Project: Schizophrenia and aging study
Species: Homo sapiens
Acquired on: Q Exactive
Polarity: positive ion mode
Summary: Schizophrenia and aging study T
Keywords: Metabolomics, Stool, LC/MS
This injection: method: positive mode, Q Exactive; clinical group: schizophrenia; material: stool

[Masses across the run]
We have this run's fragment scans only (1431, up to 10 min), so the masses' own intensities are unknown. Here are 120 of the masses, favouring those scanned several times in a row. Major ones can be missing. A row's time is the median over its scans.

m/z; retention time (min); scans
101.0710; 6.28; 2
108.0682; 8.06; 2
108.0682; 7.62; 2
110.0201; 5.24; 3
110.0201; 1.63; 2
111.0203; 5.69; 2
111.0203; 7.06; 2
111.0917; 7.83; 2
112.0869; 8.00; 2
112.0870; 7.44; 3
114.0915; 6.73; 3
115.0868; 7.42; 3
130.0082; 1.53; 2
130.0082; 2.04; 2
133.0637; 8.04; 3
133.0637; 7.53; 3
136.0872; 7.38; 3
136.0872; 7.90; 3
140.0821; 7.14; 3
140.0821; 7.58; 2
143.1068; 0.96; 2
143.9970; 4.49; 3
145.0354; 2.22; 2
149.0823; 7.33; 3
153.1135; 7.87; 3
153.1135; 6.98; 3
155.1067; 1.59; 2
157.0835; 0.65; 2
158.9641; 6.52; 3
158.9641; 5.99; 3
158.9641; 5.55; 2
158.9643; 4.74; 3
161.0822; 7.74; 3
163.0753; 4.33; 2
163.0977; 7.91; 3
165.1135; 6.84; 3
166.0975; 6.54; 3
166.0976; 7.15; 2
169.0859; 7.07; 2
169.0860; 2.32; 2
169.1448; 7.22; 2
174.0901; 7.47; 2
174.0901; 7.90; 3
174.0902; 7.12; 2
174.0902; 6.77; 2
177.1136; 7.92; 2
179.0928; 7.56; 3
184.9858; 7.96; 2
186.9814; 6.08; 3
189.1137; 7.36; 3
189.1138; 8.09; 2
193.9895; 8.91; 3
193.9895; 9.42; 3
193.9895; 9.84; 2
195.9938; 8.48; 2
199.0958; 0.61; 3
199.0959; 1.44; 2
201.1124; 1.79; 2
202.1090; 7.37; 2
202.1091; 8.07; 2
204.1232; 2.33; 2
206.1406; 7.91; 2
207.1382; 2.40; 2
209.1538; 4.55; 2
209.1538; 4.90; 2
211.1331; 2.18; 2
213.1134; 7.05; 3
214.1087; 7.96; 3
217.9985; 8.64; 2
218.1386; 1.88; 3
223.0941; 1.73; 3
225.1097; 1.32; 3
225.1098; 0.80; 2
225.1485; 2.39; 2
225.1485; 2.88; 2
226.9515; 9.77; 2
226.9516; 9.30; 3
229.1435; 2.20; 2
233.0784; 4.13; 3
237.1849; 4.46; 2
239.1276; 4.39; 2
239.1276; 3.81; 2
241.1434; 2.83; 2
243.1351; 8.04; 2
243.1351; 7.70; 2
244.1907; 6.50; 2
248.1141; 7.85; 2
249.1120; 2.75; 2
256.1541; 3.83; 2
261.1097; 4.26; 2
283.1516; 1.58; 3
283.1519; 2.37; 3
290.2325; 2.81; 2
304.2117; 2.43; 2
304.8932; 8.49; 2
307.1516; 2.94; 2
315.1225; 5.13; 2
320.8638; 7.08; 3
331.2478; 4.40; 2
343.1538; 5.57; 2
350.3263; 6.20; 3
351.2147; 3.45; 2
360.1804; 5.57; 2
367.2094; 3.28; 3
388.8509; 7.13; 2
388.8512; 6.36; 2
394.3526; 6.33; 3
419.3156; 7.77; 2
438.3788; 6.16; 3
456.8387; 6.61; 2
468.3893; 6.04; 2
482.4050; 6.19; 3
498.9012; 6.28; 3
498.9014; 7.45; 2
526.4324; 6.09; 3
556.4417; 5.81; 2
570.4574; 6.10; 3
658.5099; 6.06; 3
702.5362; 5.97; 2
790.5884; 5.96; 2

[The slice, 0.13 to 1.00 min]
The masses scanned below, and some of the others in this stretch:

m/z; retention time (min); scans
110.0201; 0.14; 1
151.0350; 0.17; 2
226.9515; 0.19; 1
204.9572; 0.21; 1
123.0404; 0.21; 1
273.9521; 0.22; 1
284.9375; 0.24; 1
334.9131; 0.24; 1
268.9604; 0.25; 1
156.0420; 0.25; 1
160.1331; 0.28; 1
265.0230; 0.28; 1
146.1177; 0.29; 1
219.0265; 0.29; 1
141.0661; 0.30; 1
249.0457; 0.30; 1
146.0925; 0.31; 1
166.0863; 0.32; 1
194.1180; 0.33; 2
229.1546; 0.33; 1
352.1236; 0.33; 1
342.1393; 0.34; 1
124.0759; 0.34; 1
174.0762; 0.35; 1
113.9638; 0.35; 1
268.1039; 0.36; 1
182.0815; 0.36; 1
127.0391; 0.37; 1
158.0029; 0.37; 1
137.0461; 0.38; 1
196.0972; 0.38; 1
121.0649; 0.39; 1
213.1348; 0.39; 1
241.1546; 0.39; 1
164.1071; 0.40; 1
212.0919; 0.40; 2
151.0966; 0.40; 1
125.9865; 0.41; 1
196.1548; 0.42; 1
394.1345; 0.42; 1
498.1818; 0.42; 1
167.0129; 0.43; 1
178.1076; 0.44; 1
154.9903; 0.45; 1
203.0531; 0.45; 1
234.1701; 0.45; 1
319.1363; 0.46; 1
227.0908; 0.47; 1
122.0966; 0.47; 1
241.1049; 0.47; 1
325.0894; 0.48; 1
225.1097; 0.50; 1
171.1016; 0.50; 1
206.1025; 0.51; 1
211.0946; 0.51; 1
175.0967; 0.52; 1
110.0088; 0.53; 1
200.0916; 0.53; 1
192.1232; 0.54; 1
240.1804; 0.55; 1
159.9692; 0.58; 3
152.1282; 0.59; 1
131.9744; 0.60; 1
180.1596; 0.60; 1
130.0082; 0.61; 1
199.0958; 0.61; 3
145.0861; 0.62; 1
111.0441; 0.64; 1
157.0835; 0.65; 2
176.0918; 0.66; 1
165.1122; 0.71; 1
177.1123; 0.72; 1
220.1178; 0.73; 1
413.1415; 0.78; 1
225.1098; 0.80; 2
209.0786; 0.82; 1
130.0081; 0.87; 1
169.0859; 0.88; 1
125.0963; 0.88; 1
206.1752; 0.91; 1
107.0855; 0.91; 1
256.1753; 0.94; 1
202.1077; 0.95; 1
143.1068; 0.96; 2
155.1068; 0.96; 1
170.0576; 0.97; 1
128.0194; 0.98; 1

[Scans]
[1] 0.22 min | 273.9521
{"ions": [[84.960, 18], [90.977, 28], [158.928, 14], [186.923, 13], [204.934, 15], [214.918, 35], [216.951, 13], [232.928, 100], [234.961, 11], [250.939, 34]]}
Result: Reads as inorganic or metal-containing ion. Estimated probability 0.80.

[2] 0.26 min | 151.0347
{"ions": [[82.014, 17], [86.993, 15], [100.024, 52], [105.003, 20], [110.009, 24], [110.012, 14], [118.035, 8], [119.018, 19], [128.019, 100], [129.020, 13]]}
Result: Probably not a sample metabolite as such: magnesium adduct ion, MgC5H7N2O2+. A better scan would help confirm this. Estimated probability 0.64.

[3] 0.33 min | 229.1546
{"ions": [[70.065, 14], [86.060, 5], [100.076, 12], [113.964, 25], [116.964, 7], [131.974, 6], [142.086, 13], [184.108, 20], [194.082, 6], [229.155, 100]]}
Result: Ion formula C11H21N2O3+; adduct and structure open. A better scan would help confirm this.

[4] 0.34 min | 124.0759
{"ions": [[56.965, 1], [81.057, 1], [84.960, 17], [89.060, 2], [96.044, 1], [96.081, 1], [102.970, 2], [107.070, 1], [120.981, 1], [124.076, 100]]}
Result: Ion formula C7H10NO+; adduct and structure open. A better scan would help confirm this.

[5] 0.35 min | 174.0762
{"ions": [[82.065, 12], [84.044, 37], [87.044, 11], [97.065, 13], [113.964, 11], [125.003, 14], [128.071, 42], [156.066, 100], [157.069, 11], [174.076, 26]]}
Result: Ion formula C7H12NO4+; adduct and structure open. A better scan would help confirm this. Estimated probability 0.97.
Annotated peaks: m/z 82.065 C5H8N+ loss of C2H4O4; m/z 84.044 C4H6NO+ loss of C3H6O3; m/z 87.044 C4H7O2+ loss of C3H5NO2; m/z 97.065 C6H9O+ loss of CH3NO3; m/z 128.071 C6H10NO2+ loss of CH2O2; m/z 156.066 C7H10NO3+ loss of H2O; m/z 174.076 precursor

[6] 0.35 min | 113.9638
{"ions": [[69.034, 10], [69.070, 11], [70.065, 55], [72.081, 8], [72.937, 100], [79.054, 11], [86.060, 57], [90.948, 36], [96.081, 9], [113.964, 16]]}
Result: Probably not a sample metabolite as such: iron adduct ion, FeC2H4NO+. A better scan would help confirm this. Estimated probability 0.95.

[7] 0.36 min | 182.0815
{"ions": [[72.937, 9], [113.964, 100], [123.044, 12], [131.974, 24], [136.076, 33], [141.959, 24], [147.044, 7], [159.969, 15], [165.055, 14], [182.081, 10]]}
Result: Ion formula C9H12NO3+; adduct and structure open. Some main peaks are unassigned, so the spectrum may be mixed.

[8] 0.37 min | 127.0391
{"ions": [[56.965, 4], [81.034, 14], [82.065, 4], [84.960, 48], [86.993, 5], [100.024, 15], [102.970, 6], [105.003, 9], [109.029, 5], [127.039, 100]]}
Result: Ion formula C6H7O3+; adduct and structure open. A better scan would help confirm this.

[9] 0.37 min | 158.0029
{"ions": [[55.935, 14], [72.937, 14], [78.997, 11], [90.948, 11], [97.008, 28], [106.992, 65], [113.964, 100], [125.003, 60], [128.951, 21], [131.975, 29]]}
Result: Reads as inorganic or metal-containing ion. Estimated probability 0.80.

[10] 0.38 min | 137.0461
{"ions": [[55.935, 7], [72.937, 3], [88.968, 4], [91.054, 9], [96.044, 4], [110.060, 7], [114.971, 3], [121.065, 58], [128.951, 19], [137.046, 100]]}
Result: Ion formula probably C5H5N4O+.

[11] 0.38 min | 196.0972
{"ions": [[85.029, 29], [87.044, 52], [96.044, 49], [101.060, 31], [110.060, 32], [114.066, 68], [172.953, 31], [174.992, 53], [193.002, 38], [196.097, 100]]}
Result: Ion formula probably C10H14NO3+. Estimated probability 0.69.
Annotated peaks: m/z 85.029 C4H5O2+ loss of C6H9NO; m/z 87.044 C4H7O2+ loss of C6H7NO; m/z 96.044 C5H6NO+ loss of C5H8O2; m/z 101.060 C5H9O2+ loss of C5H5NO; m/z 110.060 C6H8NO+ loss of C4H6O2; m/z 196.097 precursor

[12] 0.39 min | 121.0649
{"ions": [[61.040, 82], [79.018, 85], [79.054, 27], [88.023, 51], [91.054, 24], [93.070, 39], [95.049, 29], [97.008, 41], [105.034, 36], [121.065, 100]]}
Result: Ion formula C8H9O+; adduct and structure open.

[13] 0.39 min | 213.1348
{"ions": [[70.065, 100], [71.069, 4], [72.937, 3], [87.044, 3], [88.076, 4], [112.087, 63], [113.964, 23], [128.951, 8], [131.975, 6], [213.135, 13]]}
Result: Ion formula probably C9H17N4O2+. Estimated probability 0.84.
Annotated peaks: m/z 70.065 C4H8N+ loss of C5H9N3O2; m/z 88.076 C4H10NO+ loss of C5H7N3O; m/z 112.087 C5H10N3+ loss of C4H7NO2; m/z 213.135 precursor

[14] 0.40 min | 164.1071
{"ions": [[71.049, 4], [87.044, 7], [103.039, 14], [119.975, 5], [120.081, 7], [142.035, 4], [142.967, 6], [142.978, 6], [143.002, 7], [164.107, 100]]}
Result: Ion formula probably C10H14NO+.

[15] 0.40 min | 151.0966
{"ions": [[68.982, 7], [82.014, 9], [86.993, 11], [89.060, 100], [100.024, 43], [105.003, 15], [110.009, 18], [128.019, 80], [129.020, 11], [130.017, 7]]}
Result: [M+H]+ of C6H14O4; a weak lead is Triethylene glycol, OCCOCCOCCO or something close to it. Some main peaks are unassigned, so the spectrum may be mixed.

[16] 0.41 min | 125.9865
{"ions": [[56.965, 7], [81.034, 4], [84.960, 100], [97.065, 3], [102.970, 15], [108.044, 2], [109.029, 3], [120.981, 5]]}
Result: Probably not a sample metabolite as such: calcium adduct ion, CaC3H4NO2+. Estimated probability 0.65.

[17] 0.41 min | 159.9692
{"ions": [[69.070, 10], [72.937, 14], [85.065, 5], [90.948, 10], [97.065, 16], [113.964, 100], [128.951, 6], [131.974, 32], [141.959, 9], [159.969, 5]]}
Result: Reads as inorganic or metal-containing ion. Estimated probability 0.80.

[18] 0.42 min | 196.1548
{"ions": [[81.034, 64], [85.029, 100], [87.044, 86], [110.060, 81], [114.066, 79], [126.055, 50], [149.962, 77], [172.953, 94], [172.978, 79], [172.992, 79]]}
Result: No confident formula. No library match.

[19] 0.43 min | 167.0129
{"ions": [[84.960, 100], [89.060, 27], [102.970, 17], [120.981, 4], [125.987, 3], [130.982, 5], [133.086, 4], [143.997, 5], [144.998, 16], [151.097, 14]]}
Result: Reads as inorganic or metal-containing ion. A better scan would help confirm this. Estimated probability 0.78.

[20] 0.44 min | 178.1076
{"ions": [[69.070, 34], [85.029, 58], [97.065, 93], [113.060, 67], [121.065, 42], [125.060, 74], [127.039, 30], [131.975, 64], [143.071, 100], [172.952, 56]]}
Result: Precursor loses H2O + NH3 to 143.071. Fragments with one fitting formula: 69.070 C5H9+. Candidate ion formulas, none certain: C7H16NO4+ 0.40. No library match.

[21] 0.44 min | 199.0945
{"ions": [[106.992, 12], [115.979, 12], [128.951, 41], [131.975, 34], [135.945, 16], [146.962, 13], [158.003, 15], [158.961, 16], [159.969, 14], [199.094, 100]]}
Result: No confident formula. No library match.

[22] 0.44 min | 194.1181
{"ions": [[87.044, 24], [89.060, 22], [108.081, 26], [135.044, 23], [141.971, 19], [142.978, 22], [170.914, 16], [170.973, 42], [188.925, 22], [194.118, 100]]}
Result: Ion formula probably C11H16NO2+. A better scan would help confirm this.

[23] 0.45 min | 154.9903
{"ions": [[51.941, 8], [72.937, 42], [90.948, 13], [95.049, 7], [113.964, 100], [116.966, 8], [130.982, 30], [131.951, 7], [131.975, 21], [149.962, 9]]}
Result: Reads as inorganic or metal-containing ion. Estimated probability 0.80.

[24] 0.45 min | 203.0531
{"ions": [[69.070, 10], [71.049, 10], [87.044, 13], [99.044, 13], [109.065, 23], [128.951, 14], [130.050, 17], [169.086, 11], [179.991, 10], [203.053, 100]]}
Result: Fragments with one fitting formula: 130.050 C5H8NO3+, 87.044 C4H7O2+, 71.049 C4H7O+. No confident formula. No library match.

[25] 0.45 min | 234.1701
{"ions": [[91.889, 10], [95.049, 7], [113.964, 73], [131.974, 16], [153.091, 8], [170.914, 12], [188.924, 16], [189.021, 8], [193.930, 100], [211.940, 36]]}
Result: Reads as inorganic or metal-containing ion. Estimated probability 0.80.

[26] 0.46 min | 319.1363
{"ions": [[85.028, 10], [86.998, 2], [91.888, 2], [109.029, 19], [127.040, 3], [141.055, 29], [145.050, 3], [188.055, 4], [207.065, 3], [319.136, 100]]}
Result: Ion formula probably C12H24NaO8+. A better scan would help confirm this. Estimated probability 0.86.
Annotated peaks: m/z 85.028 C4H5O2+; m/z 109.029 C6H5O2+; m/z 127.040 C6H7O3+; m/z 141.055 C7H9O3+; m/z 145.050 C6H9O4+; m/z 319.136 precursor

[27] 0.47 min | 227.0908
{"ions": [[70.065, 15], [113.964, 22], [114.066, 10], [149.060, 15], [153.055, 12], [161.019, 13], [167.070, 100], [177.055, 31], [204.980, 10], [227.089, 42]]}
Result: Precursor loses C2H4O2 to 167.070. Fragments with one fitting formula: 153.055 C8H9O3+, 70.065 C4H8N+. Possible markers: 70.065 (proline immonium). No confident formula. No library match.

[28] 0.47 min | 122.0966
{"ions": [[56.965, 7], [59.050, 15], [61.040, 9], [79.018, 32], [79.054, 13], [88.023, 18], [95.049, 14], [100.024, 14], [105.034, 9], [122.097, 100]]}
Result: Ion formula C8H12N+; adduct and structure open. A better scan would help confirm this.

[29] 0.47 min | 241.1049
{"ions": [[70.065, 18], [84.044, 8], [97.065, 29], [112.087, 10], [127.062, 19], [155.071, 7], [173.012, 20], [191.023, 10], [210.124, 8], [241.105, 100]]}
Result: Fragments with one fitting formula: 112.087 C5H10N3+, 97.065 C6H9O+, 84.044 C4H6NO+, 70.065 C4H8N+. Possible markers: 84.044 (glutamate or glutamine fragment), 70.065 (proline immonium). No confident formula. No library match.

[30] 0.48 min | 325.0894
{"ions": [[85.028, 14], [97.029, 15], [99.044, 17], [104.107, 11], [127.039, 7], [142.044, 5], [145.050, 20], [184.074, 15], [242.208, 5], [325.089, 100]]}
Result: Fragments with one fitting formula: 145.050 C6H9O4+, 127.039 C6H7O3+, 104.107 C5H14NO+, 99.044 C5H7O2+, 97.029 C5H5O2+, 85.028 C4H5O2+. Possible markers: 104.107 (choline). No confident formula. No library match.

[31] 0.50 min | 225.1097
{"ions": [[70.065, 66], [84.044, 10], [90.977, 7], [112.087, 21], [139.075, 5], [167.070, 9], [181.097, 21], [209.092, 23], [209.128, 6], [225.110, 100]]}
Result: Fragments with one fitting formula: 112.087 C5H10N3+, 70.065 C4H8N+. Possible markers: 70.065 (proline immonium). No confident formula. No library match.

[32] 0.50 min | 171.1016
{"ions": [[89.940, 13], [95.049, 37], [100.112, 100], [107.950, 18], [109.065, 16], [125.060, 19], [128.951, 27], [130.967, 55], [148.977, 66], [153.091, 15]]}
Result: Likely formula C9H14O3 ([M+H]+, ion C9H15O3+). Some main peaks are unassigned, so the spectrum may be mixed.

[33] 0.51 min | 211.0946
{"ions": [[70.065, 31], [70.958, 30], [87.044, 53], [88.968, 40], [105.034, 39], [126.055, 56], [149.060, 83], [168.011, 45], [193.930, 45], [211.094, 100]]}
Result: Fragments with one fitting formula: 87.044 C4H7O2+, 70.065 C4H8N+. Possible markers: 70.065 (proline immonium). No confident formula. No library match.

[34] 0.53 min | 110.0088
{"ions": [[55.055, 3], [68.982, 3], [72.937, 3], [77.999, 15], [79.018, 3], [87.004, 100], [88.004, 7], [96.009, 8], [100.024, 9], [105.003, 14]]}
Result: Probably not a sample metabolite as such: magnesium adduct ion, MgC3H4NO2+. Estimated probability 0.94.

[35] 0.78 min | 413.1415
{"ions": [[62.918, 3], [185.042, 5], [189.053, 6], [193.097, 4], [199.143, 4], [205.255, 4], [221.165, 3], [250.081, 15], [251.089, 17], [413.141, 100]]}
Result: [M+Na]+ of C17H26O10; a weak lead is COc1cc(CC(O)CO)cc(OC)c1OC1OC(CO)C(O)C(O)C1O or something close to it. Estimated probability 0.59.
Annotated peaks: m/z 185.042 C6H10NaO5+; m/z 189.053 C9H10NaO3+; m/z 250.081 C11H15NaO5+•; m/z 251.089 C11H16NaO5+ loss of C6H10O5; m/z 413.141 precursor

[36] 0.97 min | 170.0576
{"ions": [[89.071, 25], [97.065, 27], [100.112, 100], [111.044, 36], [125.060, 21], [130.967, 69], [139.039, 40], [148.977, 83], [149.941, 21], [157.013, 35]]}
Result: Ion formula probably C6H13KNO2+. This ion alone may not settle the call. Some main peaks are unassigned, so the spectrum may be mixed.

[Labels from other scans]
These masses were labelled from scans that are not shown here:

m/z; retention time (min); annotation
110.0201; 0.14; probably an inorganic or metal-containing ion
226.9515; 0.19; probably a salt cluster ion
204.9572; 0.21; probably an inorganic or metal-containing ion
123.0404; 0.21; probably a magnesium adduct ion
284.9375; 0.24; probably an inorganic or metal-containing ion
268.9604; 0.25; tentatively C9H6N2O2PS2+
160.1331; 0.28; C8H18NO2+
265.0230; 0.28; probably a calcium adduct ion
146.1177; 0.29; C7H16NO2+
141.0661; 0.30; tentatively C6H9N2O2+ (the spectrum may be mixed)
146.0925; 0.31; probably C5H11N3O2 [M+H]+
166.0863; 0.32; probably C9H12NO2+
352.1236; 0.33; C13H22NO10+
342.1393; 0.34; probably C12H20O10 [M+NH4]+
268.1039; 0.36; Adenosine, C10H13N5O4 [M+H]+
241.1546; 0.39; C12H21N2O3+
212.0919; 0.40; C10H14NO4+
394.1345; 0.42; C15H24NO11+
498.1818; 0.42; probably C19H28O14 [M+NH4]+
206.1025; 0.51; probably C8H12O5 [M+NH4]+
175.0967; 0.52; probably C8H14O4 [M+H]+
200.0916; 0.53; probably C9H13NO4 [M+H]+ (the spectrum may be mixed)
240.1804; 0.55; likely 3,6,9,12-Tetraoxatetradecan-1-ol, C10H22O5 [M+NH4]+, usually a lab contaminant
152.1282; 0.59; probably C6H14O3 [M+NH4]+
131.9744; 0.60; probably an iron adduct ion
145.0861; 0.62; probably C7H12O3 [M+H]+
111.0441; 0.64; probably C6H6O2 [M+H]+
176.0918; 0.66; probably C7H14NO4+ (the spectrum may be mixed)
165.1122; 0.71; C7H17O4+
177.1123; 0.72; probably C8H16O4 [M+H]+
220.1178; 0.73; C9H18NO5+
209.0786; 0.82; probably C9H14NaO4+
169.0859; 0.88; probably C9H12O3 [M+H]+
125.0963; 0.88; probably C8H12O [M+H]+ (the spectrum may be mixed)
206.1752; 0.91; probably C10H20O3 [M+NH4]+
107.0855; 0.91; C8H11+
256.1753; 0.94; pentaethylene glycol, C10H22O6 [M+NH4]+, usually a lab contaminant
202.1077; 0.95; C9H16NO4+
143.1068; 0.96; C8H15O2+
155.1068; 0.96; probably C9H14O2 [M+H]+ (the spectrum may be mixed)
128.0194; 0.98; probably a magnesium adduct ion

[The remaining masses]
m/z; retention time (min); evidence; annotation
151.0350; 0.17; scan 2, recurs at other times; probably a magnesium adduct ion (perhaps background, or a peak's tail)
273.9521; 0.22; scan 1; probably an inorganic or metal-containing ion
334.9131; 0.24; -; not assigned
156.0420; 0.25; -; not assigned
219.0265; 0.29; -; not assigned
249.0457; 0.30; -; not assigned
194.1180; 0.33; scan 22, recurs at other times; tentatively C11H16NO2+ (perhaps background, or a peak's tail)
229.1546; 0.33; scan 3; probably C11H21N2O3+
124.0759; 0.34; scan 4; probably C7H10NO+
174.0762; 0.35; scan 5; probably C7H12NO4+
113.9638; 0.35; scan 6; probably an iron adduct ion
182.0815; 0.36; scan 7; probably C9H12NO3+ (the spectrum may be mixed)
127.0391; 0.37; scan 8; probably C6H7O3+
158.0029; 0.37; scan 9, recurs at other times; probably an inorganic or metal-containing ion (perhaps background, or a peak's tail)
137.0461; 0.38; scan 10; tentatively C5H5N4O+
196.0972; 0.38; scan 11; tentatively C10H14NO3+
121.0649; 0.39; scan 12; probably C8H9O+
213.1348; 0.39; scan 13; tentatively C9H17N4O2+
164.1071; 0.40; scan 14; tentatively C10H14NO+
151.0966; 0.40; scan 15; tentatively Triethylene glycol or an isomer, C6H14O4 [M+H]+ (the spectrum may be mixed), usually a lab contaminant
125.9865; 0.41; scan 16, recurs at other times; probably a calcium adduct ion (perhaps background, or a peak's tail)
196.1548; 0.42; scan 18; not assigned
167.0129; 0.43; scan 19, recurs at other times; probably an inorganic or metal-containing ion (perhaps background, or a peak's tail)
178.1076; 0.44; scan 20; not assigned
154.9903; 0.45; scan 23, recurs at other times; probably an inorganic or metal-containing ion (perhaps background, or a peak's tail)
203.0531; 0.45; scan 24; not assigned
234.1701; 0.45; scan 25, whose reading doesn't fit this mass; not assigned
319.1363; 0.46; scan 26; tentatively C12H24NaO8+
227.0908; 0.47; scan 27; not assigned
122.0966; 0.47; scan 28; probably C8H12N+
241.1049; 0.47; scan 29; not assigned
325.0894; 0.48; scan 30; not assigned
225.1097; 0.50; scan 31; not assigned
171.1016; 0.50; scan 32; probably C9H14O3 [M+H]+ (the spectrum may be mixed)
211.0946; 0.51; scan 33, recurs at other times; not assigned (perhaps background, or a peak's tail)
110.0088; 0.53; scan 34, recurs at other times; probably a magnesium adduct ion (perhaps background, or a peak's tail)
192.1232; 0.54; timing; probably [M+NH4]+ of the molecule that gives 175.0967 (C8H14O4)
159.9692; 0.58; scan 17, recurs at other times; probably an inorganic or metal-containing ion (perhaps background, or a peak's tail)
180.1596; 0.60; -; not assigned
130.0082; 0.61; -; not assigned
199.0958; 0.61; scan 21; not assigned
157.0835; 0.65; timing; probably [M+Na]+ of the molecule that gives 152.1282 (C6H14O3)
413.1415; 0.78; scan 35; tentatively COc1cc(CC(O)CO)cc(OC)c1OC1OC(CO)C(O)C(O)C1O or an isomer, C17H26O10 [M+Na]+
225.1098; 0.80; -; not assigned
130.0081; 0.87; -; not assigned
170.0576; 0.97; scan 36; tentatively C6H13KNO2+ (the spectrum may be mixed)

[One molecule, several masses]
- At 0.52 min, 2 masses probably come from one molecule, C8H14O4: 175.0967 [M+H]+ and 192.1232 [M+NH4]+.
- At 0.59 min, 2 masses probably come from one molecule, C6H14O3: 152.1282 [M+NH4]+ and 157.0835 [M+Na]+.